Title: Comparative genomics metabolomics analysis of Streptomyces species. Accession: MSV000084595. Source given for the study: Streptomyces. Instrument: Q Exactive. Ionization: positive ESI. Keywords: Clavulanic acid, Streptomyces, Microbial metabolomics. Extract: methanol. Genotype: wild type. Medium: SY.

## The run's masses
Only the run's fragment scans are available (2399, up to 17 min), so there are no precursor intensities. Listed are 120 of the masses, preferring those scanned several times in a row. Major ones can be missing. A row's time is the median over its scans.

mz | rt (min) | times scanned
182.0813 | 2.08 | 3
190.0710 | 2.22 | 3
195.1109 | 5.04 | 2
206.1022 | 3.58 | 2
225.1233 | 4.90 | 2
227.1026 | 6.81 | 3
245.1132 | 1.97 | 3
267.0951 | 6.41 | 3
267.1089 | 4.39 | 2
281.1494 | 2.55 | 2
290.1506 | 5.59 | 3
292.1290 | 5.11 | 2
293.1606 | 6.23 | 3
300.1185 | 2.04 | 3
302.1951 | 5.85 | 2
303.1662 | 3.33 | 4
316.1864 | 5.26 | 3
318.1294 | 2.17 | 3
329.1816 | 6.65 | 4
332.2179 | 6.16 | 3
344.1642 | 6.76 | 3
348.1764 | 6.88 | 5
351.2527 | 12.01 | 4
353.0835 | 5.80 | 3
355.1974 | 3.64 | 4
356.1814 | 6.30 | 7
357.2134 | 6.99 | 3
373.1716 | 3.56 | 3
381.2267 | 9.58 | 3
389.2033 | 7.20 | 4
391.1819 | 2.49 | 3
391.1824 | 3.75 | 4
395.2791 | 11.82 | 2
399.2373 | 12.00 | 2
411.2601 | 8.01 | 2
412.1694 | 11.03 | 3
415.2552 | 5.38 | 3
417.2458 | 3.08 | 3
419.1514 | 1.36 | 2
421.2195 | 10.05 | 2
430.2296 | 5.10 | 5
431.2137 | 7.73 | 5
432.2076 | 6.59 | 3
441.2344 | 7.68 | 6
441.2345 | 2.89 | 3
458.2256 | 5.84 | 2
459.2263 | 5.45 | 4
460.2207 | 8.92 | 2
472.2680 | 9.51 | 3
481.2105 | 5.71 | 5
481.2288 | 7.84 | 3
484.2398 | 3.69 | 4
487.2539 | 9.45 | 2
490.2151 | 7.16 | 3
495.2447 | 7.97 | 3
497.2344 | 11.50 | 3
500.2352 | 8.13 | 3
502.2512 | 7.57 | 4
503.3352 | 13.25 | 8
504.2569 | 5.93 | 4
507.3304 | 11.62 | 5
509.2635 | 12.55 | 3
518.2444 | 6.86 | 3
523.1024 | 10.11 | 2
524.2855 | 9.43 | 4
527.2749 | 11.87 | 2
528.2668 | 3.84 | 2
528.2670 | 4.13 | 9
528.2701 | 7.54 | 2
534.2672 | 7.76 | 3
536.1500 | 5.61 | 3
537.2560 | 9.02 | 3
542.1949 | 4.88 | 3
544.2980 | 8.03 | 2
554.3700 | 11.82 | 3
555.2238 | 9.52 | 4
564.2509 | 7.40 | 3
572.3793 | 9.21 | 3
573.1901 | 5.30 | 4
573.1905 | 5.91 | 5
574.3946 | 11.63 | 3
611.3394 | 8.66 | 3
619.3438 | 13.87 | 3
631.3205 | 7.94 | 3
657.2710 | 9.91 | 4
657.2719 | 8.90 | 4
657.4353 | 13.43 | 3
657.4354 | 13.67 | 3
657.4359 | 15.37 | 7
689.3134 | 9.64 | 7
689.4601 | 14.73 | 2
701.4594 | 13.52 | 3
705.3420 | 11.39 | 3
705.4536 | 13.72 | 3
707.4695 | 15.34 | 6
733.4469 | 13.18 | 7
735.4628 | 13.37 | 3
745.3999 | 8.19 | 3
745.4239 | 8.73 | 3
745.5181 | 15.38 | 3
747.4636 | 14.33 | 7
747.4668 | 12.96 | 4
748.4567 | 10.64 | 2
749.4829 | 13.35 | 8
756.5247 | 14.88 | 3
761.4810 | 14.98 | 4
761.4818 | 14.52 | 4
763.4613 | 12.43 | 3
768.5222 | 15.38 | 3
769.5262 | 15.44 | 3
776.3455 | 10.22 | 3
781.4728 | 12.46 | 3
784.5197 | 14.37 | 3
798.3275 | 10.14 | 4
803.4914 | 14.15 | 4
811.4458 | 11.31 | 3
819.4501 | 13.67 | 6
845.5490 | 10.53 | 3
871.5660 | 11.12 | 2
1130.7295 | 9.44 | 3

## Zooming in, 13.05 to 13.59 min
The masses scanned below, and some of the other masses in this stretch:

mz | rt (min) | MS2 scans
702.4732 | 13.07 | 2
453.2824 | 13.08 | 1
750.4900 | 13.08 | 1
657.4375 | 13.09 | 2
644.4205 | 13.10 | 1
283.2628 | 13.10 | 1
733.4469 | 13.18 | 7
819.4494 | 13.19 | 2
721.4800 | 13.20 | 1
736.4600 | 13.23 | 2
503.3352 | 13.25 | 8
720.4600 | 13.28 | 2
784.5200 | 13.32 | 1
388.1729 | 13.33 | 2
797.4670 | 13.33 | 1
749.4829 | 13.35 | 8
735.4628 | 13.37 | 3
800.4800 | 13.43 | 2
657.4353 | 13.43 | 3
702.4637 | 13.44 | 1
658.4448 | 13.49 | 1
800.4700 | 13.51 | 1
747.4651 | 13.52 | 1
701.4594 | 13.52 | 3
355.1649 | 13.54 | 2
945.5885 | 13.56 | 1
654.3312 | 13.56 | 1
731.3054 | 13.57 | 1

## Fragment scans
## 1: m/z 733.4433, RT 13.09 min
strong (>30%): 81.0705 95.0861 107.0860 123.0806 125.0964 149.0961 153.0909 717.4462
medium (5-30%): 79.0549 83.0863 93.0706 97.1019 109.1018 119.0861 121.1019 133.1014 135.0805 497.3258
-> Small ions: 149.0961 C10H13O+, 135.0805 C9H11O+, 133.1014 C10H13+, 125.0964 C8H13O+, 123.0806 C8H11O+, 121.1019 C9H13+, 119.0861 C9H11+, 109.1018 C8H13+, 107.0860 C8H11+, 95.0861 C7H11+, 81.0705 C6H9+. Formula: undetermined. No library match.

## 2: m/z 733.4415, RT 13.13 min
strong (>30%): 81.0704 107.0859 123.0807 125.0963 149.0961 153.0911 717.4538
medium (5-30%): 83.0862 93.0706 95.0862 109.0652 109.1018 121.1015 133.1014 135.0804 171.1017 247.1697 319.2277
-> Small ions: 171.1017 C9H15O3+, 149.0961 C10H13O+, 135.0804 C9H11O+, 133.1014 C10H13+, 125.0963 C8H13O+, 123.0807 C8H11O+, 121.1015 C9H13+, 109.1018 C8H13+, 109.0652 C7H9O+, 107.0859 C8H11+, 95.0862 C7H11+, 81.0704 C6H9+. Tentative formulas, best first: C43H61N2O8+ 0.16. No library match.

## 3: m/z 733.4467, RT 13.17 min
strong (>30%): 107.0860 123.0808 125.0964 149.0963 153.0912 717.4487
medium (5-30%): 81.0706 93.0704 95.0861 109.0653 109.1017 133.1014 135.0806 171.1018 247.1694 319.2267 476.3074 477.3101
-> Tentative composition C39H66NaO11+. A better scan would help confirm this. Estimated probability 0.73.
Chance of each structure for C39H66O11 [M+Na]+:
  O-Demethylabierixin, CC(=CC(C)C(=O)O)CCC(O)CC1CC(O)C(C)C2(O1)OC(C)(C1CCC(C)(C3OC(C4OC(O)(CO)C(C)CC4C)CC3C)O1)CC2C, p=0.12
  CC1CC(C)C(O)(CO)OC1C1CC(C)C(C2(C)CCC(C3(C)CC(C)C4(OC(CC5CCC(C)C(C(C)C(=O)O)O5)CC(O)C4C)O3)O2)O1 (in silico), p=0.09
  not listed, p=0.79
Peak formulas, by exact mass:
  81.0706: C6H9+
  93.0704: C7H9+
  95.0861: C7H11+
  107.0860: C8H11+
  109.0653: C7H9O+
  109.1017: C8H13+
  123.0808: C8H11O+
  125.0964: C8H13O+
  133.1014: C10H13+
  135.0806: C9H11O+
  149.0963: C10H13O+
  153.0912: C9H13O2+
  171.1018: C9H15O3+
  247.1694: C16H23O2+
  319.2267: C20H31O3+

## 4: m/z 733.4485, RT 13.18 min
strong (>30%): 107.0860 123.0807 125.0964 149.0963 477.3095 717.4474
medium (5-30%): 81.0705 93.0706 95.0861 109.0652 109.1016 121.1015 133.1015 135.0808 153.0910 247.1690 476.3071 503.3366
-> Likely formula C39H66O11 ([M+Na]+, ion C39H66NaO11+). A better scan would help confirm this. Estimated probability 0.90.
Chance of each structure for C39H66O11 [M+Na]+:
  O-Demethylabierixin, CC(=CC(C)C(=O)O)CCC(O)CC1CC(O)C(C)C2(O1)OC(C)(C1CCC(C)(C3OC(C4OC(O)(CO)C(C)CC4C)CC3C)O1)CC2C, p=0.17
  CC1CC(C)C(O)(CO)OC1C1CC(C)C(C2(C)CCC(C3(C)CC(C)C4(OC(CC5CCC(C)C(C(C)C(=O)O)O5)CC(O)C4C)O3)O2)O1 (in silico), p=0.12
  not listed, p=0.71
Peak formulas, by exact mass:
  81.0705: C6H9+
  93.0706: C7H9+
  95.0861: C7H11+
  107.0860: C8H11+
  109.0652: C7H9O+
  109.1016: C8H13+
  121.1015: C9H13+
  123.0807: C8H11O+
  125.0964: C8H13O+
  133.1015: C10H13+
  135.0808: C9H11O+
  149.0963: C10H13O+
  153.0910: C9H13O2+
  247.1690: C16H23O2+

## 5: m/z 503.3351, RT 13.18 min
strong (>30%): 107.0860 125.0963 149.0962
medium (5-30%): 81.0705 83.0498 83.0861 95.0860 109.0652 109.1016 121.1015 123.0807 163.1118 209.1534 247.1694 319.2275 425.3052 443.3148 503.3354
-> Tentative formulas, best first: C30H47O6+ 0.76. Under C30H47O6+: assigned ions: 425.3052 C28H41O3+, 319.2275 C20H31O3+, 247.1694 C16H23O2+, 209.1534 C13H21O2+, 163.1118 C11H15O+, 149.0962 C10H13O+, 125.0963 C8H13O+, 123.0807 C8H11O+, 121.1015 C9H13+, 109.1016 C8H13+, 109.0652 C7H9O+, 107.0860 C8H11+, 95.0860 C7H11+, 83.0861 C6H11+, 83.0498 C5H7O+, 81.0705 C6H9+. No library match.

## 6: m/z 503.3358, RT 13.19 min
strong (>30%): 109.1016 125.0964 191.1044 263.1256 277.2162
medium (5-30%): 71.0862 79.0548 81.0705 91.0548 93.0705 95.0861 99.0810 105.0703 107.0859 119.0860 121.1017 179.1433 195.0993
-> Small ions: 125.0964 C8H13O+, 121.1017 C9H13+, 119.0860 C9H11+, 109.1016 C8H13+, 107.0859 C8H11+, 105.0703 C8H9+, 99.0810 C6H11O+, 95.0861 C7H11+, 93.0705 C7H9+, 91.0548 C7H7+, 79.0548 C6H7+. Formula: undetermined. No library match.

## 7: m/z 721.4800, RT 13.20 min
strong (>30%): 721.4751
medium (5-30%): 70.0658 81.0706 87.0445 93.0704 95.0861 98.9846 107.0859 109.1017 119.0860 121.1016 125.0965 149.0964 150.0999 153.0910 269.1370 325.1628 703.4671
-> Small ions: 149.0964 C10H13O+, 125.0965 C8H13O+, 121.1016 C9H13+, 119.0860 C9H11+, 109.1017 C8H13+, 107.0859 C8H11+, 95.0861 C7H11+, 93.0704 C7H9+, 87.0445 C4H7O2+. Formula: undetermined. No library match.

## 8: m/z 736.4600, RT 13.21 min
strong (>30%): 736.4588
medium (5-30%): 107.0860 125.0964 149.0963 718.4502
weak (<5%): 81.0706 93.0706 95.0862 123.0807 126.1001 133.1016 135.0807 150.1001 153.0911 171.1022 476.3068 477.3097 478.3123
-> Precursor loses H2O to 718.4502. Small ions: 171.1022 C9H15O3+, 149.0963 C10H13O+, 135.0807 C9H11O+, 133.1016 C10H13+, 125.0964 C8H13O+, 123.0807 C8H11O+, 107.0860 C8H11+, 95.0862 C7H11+. Formula: undetermined. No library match.

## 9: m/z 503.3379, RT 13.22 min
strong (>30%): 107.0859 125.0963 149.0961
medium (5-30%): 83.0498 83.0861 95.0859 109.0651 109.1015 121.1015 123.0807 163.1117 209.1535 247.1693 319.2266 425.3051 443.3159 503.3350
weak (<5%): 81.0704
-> Tentative composition C30H47O6+. A better scan would help confirm this. Estimated probability 0.64.
Peak formulas, by exact mass:
  81.0704: C6H9+
  83.0498: C5H7O+
  83.0861: C6H11+
  95.0859: C7H11+
  107.0859: C8H11+
  109.0651: C7H9O+
  109.1015: C8H13+
  121.1015: C9H13+
  123.0807: C8H11O+
  125.0963: C8H13O+
  149.0961: C10H13O+
  163.1117: C11H15O+
  209.1535: C13H21O2+
  247.1693: C16H23O2+
  319.2266: C20H31O3+ loss of C10H16O3
  425.3051: C28H41O3+ loss of C2H6O3
  443.3159: C28H43O4+ loss of C2H4O2
  503.3350: C30H47O6+ (precursor)

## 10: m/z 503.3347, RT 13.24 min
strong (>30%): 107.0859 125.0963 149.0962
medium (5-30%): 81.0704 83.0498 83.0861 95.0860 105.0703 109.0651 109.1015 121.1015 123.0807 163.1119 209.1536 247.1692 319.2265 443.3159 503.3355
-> Small ions: 163.1119 C11H15O+, 149.0962 C10H13O+, 125.0963 C8H13O+, 123.0807 C8H11O+, 121.1015 C9H13+, 109.1015 C8H13+, 109.0651 C7H9O+, 107.0859 C8H11+, 105.0703 C8H9+, 95.0860 C7H11+, 83.0861 C6H11+, 83.0498 C5H7O+, 81.0704 C6H9+. Tentative formulas, best first: C28H48NaO6+ 0.10. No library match.

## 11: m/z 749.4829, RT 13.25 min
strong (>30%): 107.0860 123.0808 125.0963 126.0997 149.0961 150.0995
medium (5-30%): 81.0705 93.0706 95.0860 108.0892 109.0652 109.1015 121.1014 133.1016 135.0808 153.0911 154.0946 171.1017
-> Ion formula C42H69O11+; adduct and structure open. A better scan would help confirm this. Estimated probability 0.94.
Peak formulas, by exact mass:
  81.0705: C6H9+
  93.0706: C7H9+
  95.0860: C7H11+
  107.0860: C8H11+
  109.0652: C7H9O+
  109.1015: C8H13+
  121.1014: C9H13+
  123.0808: C8H11O+
  125.0963: C8H13O+
  133.1016: C10H13+
  135.0808: C9H11O+
  149.0961: C10H13O+
  153.0911: C9H13O2+
  171.1017: C9H15O3+

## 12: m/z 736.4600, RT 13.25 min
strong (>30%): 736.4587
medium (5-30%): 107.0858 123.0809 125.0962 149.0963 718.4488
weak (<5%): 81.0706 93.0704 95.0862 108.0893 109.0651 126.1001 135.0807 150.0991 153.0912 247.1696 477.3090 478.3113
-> Small ions: 153.0912 C9H13O2+, 149.0963 C10H13O+, 135.0807 C9H11O+, 125.0962 C8H13O+, 123.0809 C8H11O+, 109.0651 C7H9O+, 107.0858 C8H11+, 93.0704 C7H9+. Formula: undetermined. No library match.

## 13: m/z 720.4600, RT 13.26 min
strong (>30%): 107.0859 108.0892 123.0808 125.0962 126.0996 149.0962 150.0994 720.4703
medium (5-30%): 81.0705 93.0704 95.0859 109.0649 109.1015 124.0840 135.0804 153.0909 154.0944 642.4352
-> Small ions: 149.0962 C10H13O+, 135.0804 C9H11O+, 125.0962 C8H13O+, 123.0808 C8H11O+, 109.1015 C8H13+, 109.0649 C7H9O+, 107.0859 C8H11+, 95.0859 C7H11+, 93.0704 C7H9+, 81.0705 C6H9+. Tentative formulas, best first: C42H62N3O7+ 0.12. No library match.

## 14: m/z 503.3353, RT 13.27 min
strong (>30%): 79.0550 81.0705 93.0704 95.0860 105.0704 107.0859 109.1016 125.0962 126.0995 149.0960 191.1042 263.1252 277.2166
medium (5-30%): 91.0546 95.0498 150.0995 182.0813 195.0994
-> Small ions: 149.0960 C10H13O+, 125.0962 C8H13O+, 109.1016 C8H13+, 107.0859 C8H11+, 105.0704 C8H9+, 95.0860 C7H11+, 95.0498 C6H7O+, 93.0704 C7H9+, 91.0546 C7H7+, 81.0705 C6H9+. Formula: undetermined. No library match.

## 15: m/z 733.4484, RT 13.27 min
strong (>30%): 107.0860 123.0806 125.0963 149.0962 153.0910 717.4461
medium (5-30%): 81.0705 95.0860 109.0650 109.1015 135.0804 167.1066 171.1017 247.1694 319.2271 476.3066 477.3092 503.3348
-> Likely formula C39H66O11 ([M+Na]+, ion C39H66NaO11+). A better scan would help confirm this. Estimated probability 0.90.
Chance of each structure for C39H66O11 [M+Na]+:
  O-Demethylabierixin, CC(=CC(C)C(=O)O)CCC(O)CC1CC(O)C(C)C2(O1)OC(C)(C1CCC(C)(C3OC(C4OC(O)(CO)C(C)CC4C)CC3C)O1)CC2C, p=0.17
  CC1CC(C)C(O)(CO)OC1C1CC(C)C(C2(C)CCC(C3(C)CC(C)C4(OC(CC5CCC(C)C(C(C)C(=O)O)O5)CC(O)C4C)O3)O2)O1 (in silico), p=0.12
  not listed, p=0.71
Peak formulas, by exact mass:
  81.0705: C6H9+
  95.0860: C7H11+
  107.0860: C8H11+
  109.0650: C7H9O+
  109.1015: C8H13+
  123.0806: C8H11O+
  125.0963: C8H13O+
  135.0804: C9H11O+
  149.0962: C10H13O+
  153.0910: C9H13O2+
  167.1066: C10H15O2+
  171.1017: C9H15O3+
  247.1694: C16H23O2+
  319.2271: C20H31O3+
  503.3348: C28H48NaO6+

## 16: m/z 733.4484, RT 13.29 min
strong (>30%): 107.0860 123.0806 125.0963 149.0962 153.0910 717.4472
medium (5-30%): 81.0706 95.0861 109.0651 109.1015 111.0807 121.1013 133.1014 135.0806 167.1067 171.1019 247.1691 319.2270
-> Likely formula C39H66O11 ([M+Na]+, ion C39H66NaO11+). A better scan would help confirm this. Estimated probability 0.87.
Chance of each structure for C39H66O11 [M+Na]+:
  O-Demethylabierixin, CC(=CC(C)C(=O)O)CCC(O)CC1CC(O)C(C)C2(O1)OC(C)(C1CCC(C)(C3OC(C4OC(O)(CO)C(C)CC4C)CC3C)O1)CC2C, p=0.15
  CC1CC(C)C(O)(CO)OC1C1CC(C)C(C2(C)CCC(C3(C)CC(C)C4(OC(CC5CCC(C)C(C(C)C(=O)O)O5)CC(O)C4C)O3)O2)O1 (in silico), p=0.11
  not listed, p=0.74
Peak formulas, by exact mass:
  81.0706: C6H9+
  95.0861: C7H11+
  107.0860: C8H11+
  109.0651: C7H9O+
  109.1015: C8H13+
  111.0807: C7H11O+
  121.1013: C9H13+
  123.0806: C8H11O+
  125.0963: C8H13O+
  133.1014: C10H13+
  135.0806: C9H11O+
  149.0962: C10H13O+
  153.0910: C9H13O2+
  167.1067: C10H15O2+
  171.1019: C9H15O3+
  247.1691: C16H23O2+
  319.2270: C20H31O3+

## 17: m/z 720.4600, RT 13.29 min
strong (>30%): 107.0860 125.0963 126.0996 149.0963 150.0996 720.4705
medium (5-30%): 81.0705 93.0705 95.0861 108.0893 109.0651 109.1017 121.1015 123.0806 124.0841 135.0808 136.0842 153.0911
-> Small ions: 149.0963 C10H13O+, 135.0808 C9H11O+, 125.0963 C8H13O+, 123.0806 C8H11O+, 121.1015 C9H13+, 109.1017 C8H13+, 109.0651 C7H9O+, 107.0860 C8H11+, 95.0861 C7H11+, 93.0705 C7H9+, 81.0705 C6H9+. Formula: undetermined. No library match.

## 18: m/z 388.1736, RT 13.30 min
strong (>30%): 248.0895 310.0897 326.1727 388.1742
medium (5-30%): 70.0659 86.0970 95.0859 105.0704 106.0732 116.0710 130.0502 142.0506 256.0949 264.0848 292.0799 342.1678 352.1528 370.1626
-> Likely formula C19H27NO6 ([M+Na]+, ion C19H27NNaO6+). Estimated probability 0.93.
Chance of each structure for C19H27NO6 [M+Na]+:
  Harzianic acid, CCCC=CC=CC(O)=C1C(=O)C(CC(O)(C(=O)O)C(C)C)N(C)C1=O, p=0.44
  CCCC=CC=CC(O)=C1C(=O)NC(CC(O)(C(=O)O)C(C)CC)C1=O (in silico), p=0.03
  not listed, p=0.53
Peak formulas, by exact mass:
  70.0659: C4H8N+
  86.0970: C5H12N+
  95.0859: C7H11+
  105.0704: C8H9+
  116.0710: C5H10NO2+
  130.0502: C5H8NO3+
  142.0506: C6H8NO3+
  248.0895: C11H15NNaO4+ loss of C8H12O2
  256.0949: C13H15NNaO3+ loss of C6H12O3
  264.0848: C11H15NNaO5+ loss of C8H12O
  292.0799: C12H15NNaO6+ loss of C7H12
  326.1727: C18H25NNaO3+ loss of CH2O3
  342.1678: C18H25NNaO4+ loss of CH2O2
  370.1626: C19H25NNaO5+ loss of H2O
  388.1742: C19H27NNaO6+ (precursor)

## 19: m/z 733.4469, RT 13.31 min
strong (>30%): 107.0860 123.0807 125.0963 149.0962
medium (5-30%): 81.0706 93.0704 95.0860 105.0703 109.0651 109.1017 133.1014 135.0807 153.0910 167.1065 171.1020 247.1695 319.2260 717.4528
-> Tentative composition C39H66NaO11+. A better scan would help confirm this. Estimated probability 0.59.
Chance of each structure for C39H66O11 [M+Na]+:
  O-Demethylabierixin, CC(=CC(C)C(=O)O)CCC(O)CC1CC(O)C(C)C2(O1)OC(C)(C1CCC(C)(C3OC(C4OC(O)(CO)C(C)CC4C)CC3C)O1)CC2C, p=0.10
  CC1CC(C)C(O)(CO)OC1C1CC(C)C(C2(C)CCC(C3(C)CC(C)C4(OC(CC5CCC(C)C(C(C)C(=O)O)O5)CC(O)C4C)O3)O2)O1 (in silico), p=0.07
  not listed, p=0.83
Peak formulas, by exact mass:
  81.0706: C6H9+
  93.0704: C7H9+
  95.0860: C7H11+
  105.0703: C8H9+
  107.0860: C8H11+
  109.0651: C7H9O+
  109.1017: C8H13+
  123.0807: C8H11O+
  125.0963: C8H13O+
  133.1014: C10H13+
  135.0807: C9H11O+
  149.0962: C10H13O+
  153.0910: C9H13O2+
  167.1065: C10H15O2+
  171.1020: C9H15O3+
  247.1695: C16H23O2+

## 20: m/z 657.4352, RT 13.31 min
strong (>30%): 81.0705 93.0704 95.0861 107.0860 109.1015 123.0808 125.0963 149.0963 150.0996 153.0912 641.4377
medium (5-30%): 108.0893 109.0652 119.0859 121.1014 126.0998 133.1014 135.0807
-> [M+H]+ of C39H60O8; a weak lead is C=CC=CCCC1OC2CCC3(C)OC4C(O)CC5(C)OC(CCC=C(C)C(C)=CC=O)C(C)CC5OC4CC3OC2CCC1(C)O or something close to it. Estimated probability 0.51.
Chance of each structure for C39H60O8 [M+H]+:
  C=CC=CCCC1OC2CCC3(C)OC4C(O)CC5(C)OC(CCC=C(C)C(C)=CC=O)C(C)CC5OC4CC3OC2CCC1(C)O, p=0.17
  C=CC=CCCC1CC(C)(O)CC2OC3CC4OC5CC(C)C(CCC=C(C)C(C)=CC=O)OC5(C)CC(O)C4OC3(C)CCC2O1, p=0.10
  not listed, p=0.73
Peak formulas, by exact mass:
  81.0705: C6H9+
  93.0704: C7H9+
  95.0861: C7H11+
  107.0860: C8H11+
  109.0652: C7H9O+
  109.1015: C8H13+
  119.0859: C9H11+
  121.1014: C9H13+
  123.0808: C8H11O+
  125.0963: C8H13O+
  133.1014: C10H13+
  135.0807: C9H11O+
  149.0963: C10H13O+
  153.0912: C9H13O2+

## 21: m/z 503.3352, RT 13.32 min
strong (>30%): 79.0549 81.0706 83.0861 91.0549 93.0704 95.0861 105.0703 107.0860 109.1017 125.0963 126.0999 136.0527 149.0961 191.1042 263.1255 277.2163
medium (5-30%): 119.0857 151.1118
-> Small ions: 151.1118 C10H15O+, 149.0961 C10H13O+, 125.0963 C8H13O+, 119.0857 C9H11+, 109.1017 C8H13+, 107.0860 C8H11+, 105.0703 C8H9+, 95.0861 C7H11+, 93.0704 C7H9+, 91.0549 C7H7+, 83.0861 C6H11+. Formula: undetermined. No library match.

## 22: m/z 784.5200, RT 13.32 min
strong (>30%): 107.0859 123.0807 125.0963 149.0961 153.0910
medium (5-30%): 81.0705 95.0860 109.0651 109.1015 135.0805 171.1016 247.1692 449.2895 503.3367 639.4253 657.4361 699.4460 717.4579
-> [M+NH4]+ of C42H70O12; a weak lead is COC1CC(CC2CCC(C)C(C(C)C(=O)O)O2)OC2(OC(C)(C3CCC(C)(C4OC(C5OC(O)(COC(C)=O)C(C)CC5C)CC4C)O3)CC2C)C1C or something close to it. Estimated probability 0.52.
Chance of each structure for C42H70O12 [M+NH4]+:
  COC1CC(CC2CCC(C)C(C(C)C(=O)O)O2)OC2(OC(C)(C3CCC(C)(C4OC(C5OC(O)(COC(C)=O)C(C)CC5C)CC4C)O3)CC2C)C1C, p=0.39
  not listed, p=0.61
Peak formulas, by exact mass:
  81.0705: C6H9+
  95.0860: C7H11+
  107.0859: C8H11+
  109.0651: C7H9O+
  109.1015: C8H13+
  123.0807: C8H11O+
  125.0963: C8H13O+
  135.0805: C9H11O+
  149.0961: C10H13O+
  153.0910: C9H13O2+
  171.1016: C9H15O3+
  247.1692: C16H23O2+
  449.2895: C26H41O6+
  503.3367: C30H47O6+
  639.4253: C39H59O7+
  657.4361: C39H61O8+
  699.4460: C41H63O9+
  717.4579: C41H65O10+

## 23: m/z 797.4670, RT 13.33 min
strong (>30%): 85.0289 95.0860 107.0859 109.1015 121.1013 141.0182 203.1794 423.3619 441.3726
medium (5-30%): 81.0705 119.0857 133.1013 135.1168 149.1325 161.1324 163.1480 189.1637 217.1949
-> [M+H]+ of C42H68O14; a weak lead is Soyasaponin III, CC1(C)CC(O)C2(C)CCC3(C)C(=CCC4C5(C)CCC(OC6OC(C(=O)O)C(O)C(O)C6OC6OC(CO)C(O)C(O)C6O)C(C)(CO)C5CCC43C)C2C1 or something close to it. Estimated probability 0.52.
Chance of each structure for C42H68O14 [M+H]+:
  Soyasaponin III, CC1(C)CC(O)C2(C)CCC3(C)C(=CCC4C5(C)CCC(OC6OC(C(=O)O)C(O)C(O)C6OC6OC(CO)C(O)C(O)C6O)C(C)(CO)C5CCC43C)C2C1, p=0.29
  not listed, p=0.71
Peak formulas, by exact mass:
  81.0705: C6H9+
  85.0289: C4H5O2+
  95.0860: C7H11+
  107.0859: C8H11+
  109.1015: C8H13+
  119.0857: C9H11+
  121.1013: C9H13+
  133.1013: C10H13+
  135.1168: C10H15+
  141.0182: C6H5O4+
  149.1325: C11H17+
  161.1324: C12H17+
  163.1480: C12H19+
  189.1637: C14H21+
  203.1794: C15H23+
  217.1949: C16H25+
  423.3619: C30H47O+
  441.3726: C30H49O2+

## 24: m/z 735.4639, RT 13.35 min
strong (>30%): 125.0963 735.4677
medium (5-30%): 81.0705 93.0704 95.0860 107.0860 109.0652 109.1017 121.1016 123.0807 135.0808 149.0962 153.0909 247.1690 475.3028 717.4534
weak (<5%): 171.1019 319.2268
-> Tentative formulas, best first: C36H67N2O13+ 0.74. The first would be C36H66N2O13 as [M+H]+. Under C36H67N2O13+: fragments: 717.4534 C36H65N2O12+, 475.3028 C23H43N2O8+, 319.2268 C20H31O3+, 247.1690 C16H23O2+, 171.1019 C9H15O3+, 153.0909 C9H13O2+, 149.0962 C10H13O+, 135.0808 C9H11O+, 125.0963 C8H13O+, 123.0807 C8H11O+, 121.1016 C9H13+, 109.1017 C8H13+, 109.0652 C7H9O+, 107.0860 C8H11+, 95.0860 C7H11+, 93.0704 C7H9+, 81.0705 C6H9+. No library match.

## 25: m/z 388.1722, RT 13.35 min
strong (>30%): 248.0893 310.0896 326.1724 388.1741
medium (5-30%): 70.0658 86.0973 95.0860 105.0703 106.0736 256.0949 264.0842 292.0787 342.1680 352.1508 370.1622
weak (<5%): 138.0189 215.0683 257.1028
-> Likely formula C19H27NO6 ([M+Na]+, ion C19H27NNaO6+). Estimated probability 0.95.
Chance of each structure for C19H27NO6 [M+Na]+:
  Harzianic acid, CCCC=CC=CC(O)=C1C(=O)C(CC(O)(C(=O)O)C(C)C)N(C)C1=O, p=0.44
  CCCC=CC=CC(O)=C1C(=O)NC(CC(O)(C(=O)O)C(C)CC)C1=O (in silico), p=0.03
  not listed, p=0.53
Peak formulas, by exact mass:
  70.0658: C4H8N+
  86.0973: C5H12N+
  95.0860: C7H11+
  105.0703: C8H9+
  138.0189: C6H4NO3+
  215.0683: C11H12NaO3+ loss of C8H15NO3
  248.0893: C11H15NNaO4+ loss of C8H12O2
  256.0949: C13H15NNaO3+ loss of C6H12O3
  257.1028: C12H17O6+ loss of C7H10NNa
  264.0842: C11H15NNaO5+ loss of C8H12O
  292.0787: C12H15NNaO6+ loss of C7H12
  326.1724: C18H25NNaO3+ loss of CH2O3
  342.1680: C18H25NNaO4+ loss of CH2O2
  370.1622: C19H25NNaO5+ loss of H2O
  388.1741: C19H27NNaO6+ (precursor)

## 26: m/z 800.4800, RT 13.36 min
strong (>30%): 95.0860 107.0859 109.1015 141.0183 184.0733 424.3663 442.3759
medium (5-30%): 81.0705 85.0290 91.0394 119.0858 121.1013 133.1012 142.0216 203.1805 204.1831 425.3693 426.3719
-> Small ions: 141.0183 C6H5O4+, 133.1012 C10H13+, 121.1013 C9H13+, 119.0858 C9H11+, 109.1015 C8H13+, 107.0859 C8H11+, 95.0860 C7H11+, 91.0394 C3H7O3+, 85.0290 C4H5O2+, 81.0705 C6H9+. Formula: undetermined. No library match.

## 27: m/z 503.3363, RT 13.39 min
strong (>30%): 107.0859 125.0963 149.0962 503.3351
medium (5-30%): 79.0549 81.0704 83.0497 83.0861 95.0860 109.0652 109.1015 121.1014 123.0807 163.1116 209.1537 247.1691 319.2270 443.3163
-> Ion formula C30H47O6+; adduct and structure open. A better scan would help confirm this. Estimated probability 0.96.
Peak formulas, by exact mass:
  79.0549: C6H7+
  81.0704: C6H9+
  83.0497: C5H7O+
  83.0861: C6H11+
  95.0860: C7H11+
  107.0859: C8H11+
  109.0652: C7H9O+
  109.1015: C8H13+
  121.1014: C9H13+
  123.0807: C8H11O+
  125.0963: C8H13O+
  149.0962: C10H13O+
  163.1116: C11H15O+
  209.1537: C13H21O2+
  247.1691: C16H23O2+
  319.2270: C20H31O3+ loss of C10H16O3
  443.3163: C28H43O4+ loss of C2H4O2
  503.3351: C30H47O6+ (precursor)

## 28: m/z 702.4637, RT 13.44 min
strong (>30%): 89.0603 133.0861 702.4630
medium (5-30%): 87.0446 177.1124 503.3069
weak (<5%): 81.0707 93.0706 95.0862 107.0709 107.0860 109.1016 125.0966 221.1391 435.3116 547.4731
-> Tentative composition C33H68NO14+. The call may need more than this one scan. Estimated probability 0.73.
Peak formulas, by exact mass:
  81.0707: C6H9+
  87.0446: C4H7O2+
  89.0603: C4H9O2+
  95.0862: C7H11+
  107.0860: C8H11+
  109.1016: C8H13+
  125.0966: C8H13O+
  133.0861: C6H13O3+
  177.1124: C8H17O4+
  503.3069: C22H47O12+ loss of C11H21NO2
  702.4630: C33H68NO14+ (precursor)

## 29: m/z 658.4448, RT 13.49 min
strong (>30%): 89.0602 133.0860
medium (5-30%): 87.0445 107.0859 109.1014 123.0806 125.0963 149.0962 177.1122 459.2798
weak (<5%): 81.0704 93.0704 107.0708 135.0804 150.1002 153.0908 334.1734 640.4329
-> Small ions: 149.0962 C10H13O+, 133.0860 C6H13O3+, 125.0963 C8H13O+, 123.0806 C8H11O+, 109.1014 C8H13+, 107.0859 C8H11+, 89.0602 C4H9O2+, 87.0445 C4H7O2+. Formula: undetermined. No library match.

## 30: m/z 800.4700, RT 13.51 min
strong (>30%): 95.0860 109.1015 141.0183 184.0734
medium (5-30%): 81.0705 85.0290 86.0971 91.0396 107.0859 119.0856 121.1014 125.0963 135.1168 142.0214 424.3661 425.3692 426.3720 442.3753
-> Small ions: 141.0183 C6H5O4+, 135.1168 C10H15+, 125.0963 C8H13O+, 121.1014 C9H13+, 119.0856 C9H11+, 109.1015 C8H13+, 107.0859 C8H11+, 95.0860 C7H11+, 91.0396 C3H7O3+, 85.0290 C4H5O2+, 81.0705 C6H9+. Formula: undetermined. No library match.

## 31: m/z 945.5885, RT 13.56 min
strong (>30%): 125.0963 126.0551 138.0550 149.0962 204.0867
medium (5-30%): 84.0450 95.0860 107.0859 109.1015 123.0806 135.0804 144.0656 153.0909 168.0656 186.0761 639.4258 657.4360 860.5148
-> Likely formula C48H81NO16 ([M+NH4]+, ion C48H85N2O16+). Estimated probability 0.98.
Peak formulas, by exact mass:
  84.0450: C4H6NO+
  95.0860: C7H11+
  107.0859: C8H11+
  109.1015: C8H13+
  123.0806: C8H11O+
  125.0963: C8H13O+
  126.0551: C6H8NO2+
  135.0804: C9H11O+
  138.0550: C7H8NO2+
  144.0656: C6H10NO3+
  149.0962: C10H13O+
  153.0909: C9H13O2+
  168.0656: C8H10NO3+
  186.0761: C8H12NO4+
  204.0867: C8H14NO5+

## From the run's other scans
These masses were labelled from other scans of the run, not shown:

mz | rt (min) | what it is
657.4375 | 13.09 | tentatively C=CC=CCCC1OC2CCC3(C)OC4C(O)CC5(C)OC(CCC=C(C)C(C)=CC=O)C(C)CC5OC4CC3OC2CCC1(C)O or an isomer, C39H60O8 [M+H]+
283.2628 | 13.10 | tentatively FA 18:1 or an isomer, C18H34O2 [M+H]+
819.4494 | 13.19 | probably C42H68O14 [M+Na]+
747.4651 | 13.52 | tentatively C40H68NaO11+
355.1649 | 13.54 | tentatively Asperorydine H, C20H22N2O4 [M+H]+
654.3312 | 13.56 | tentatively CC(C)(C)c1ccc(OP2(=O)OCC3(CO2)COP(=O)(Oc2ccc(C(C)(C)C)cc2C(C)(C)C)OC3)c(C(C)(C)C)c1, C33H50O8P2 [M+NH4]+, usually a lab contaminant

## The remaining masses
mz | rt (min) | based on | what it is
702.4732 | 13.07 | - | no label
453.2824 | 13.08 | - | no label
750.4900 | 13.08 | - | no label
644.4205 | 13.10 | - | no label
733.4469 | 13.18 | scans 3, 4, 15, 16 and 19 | probably C39H66O11 [M+Na]+
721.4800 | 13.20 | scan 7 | no label
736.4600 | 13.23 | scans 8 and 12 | no label
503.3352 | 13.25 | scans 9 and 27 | tentatively C30H47O6+
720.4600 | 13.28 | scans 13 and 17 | no label
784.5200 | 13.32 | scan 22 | tentatively COC1CC(CC2CCC(C)C(C(C)C(=O)O)O2)OC2(OC(C)(C3CCC(C)(C4OC(C5OC(O)(COC(C)=O)C(C)CC5C)CC4C)O3)CC2C)C1C or an isomer, C42H70O12 [M+NH4]+
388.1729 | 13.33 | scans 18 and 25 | probably C19H27NO6 [M+Na]+
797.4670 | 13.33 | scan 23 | tentatively Soyasaponin III or an isomer, C42H68O14 [M+H]+
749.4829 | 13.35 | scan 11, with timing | probably [M+H-H2O]+ of the molecule that gives 784.5200 (C42H70O12)
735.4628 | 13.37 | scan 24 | no label
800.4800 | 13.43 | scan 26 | no label
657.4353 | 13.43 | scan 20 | tentatively C=CC=CCCC1OC2CCC3(C)OC4C(O)CC5(C)OC(CCC=C(C)C(C)=CC=O)C(C)CC5OC4CC3OC2CCC1(C)O or an isomer, C39H60O8 [M+H]+
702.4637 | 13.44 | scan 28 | tentatively C33H68NO14+
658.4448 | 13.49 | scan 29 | no label
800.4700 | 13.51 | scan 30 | no label
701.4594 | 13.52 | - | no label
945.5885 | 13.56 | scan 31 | probably C48H81NO16 [M+NH4]+
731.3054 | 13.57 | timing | probably [2M+Na]+ of the molecule that gives 355.1649 (tentatively Asperorydine H)

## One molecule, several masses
- At 13.32 min, 2 masses probably come from one molecule, tentatively COC1CC(CC2CCC(C)C(C(C)C(=O)O)O2)OC2(OC(C)(C3CCC(C)(C4OC(C5OC(O)(COC(C)=O)C(C)CC5C)CC4C)O3)CC2C)C1C or an isomer (C42H70O12): 784.5200 [M+NH4]+ and 749.4829 [M+H-H2O]+.
- At 13.54 min, 2 masses probably come from one molecule, tentatively Asperorydine H (C20H22N2O4): 355.1649 [M+H]+ and 731.3054 [2M+Na]+.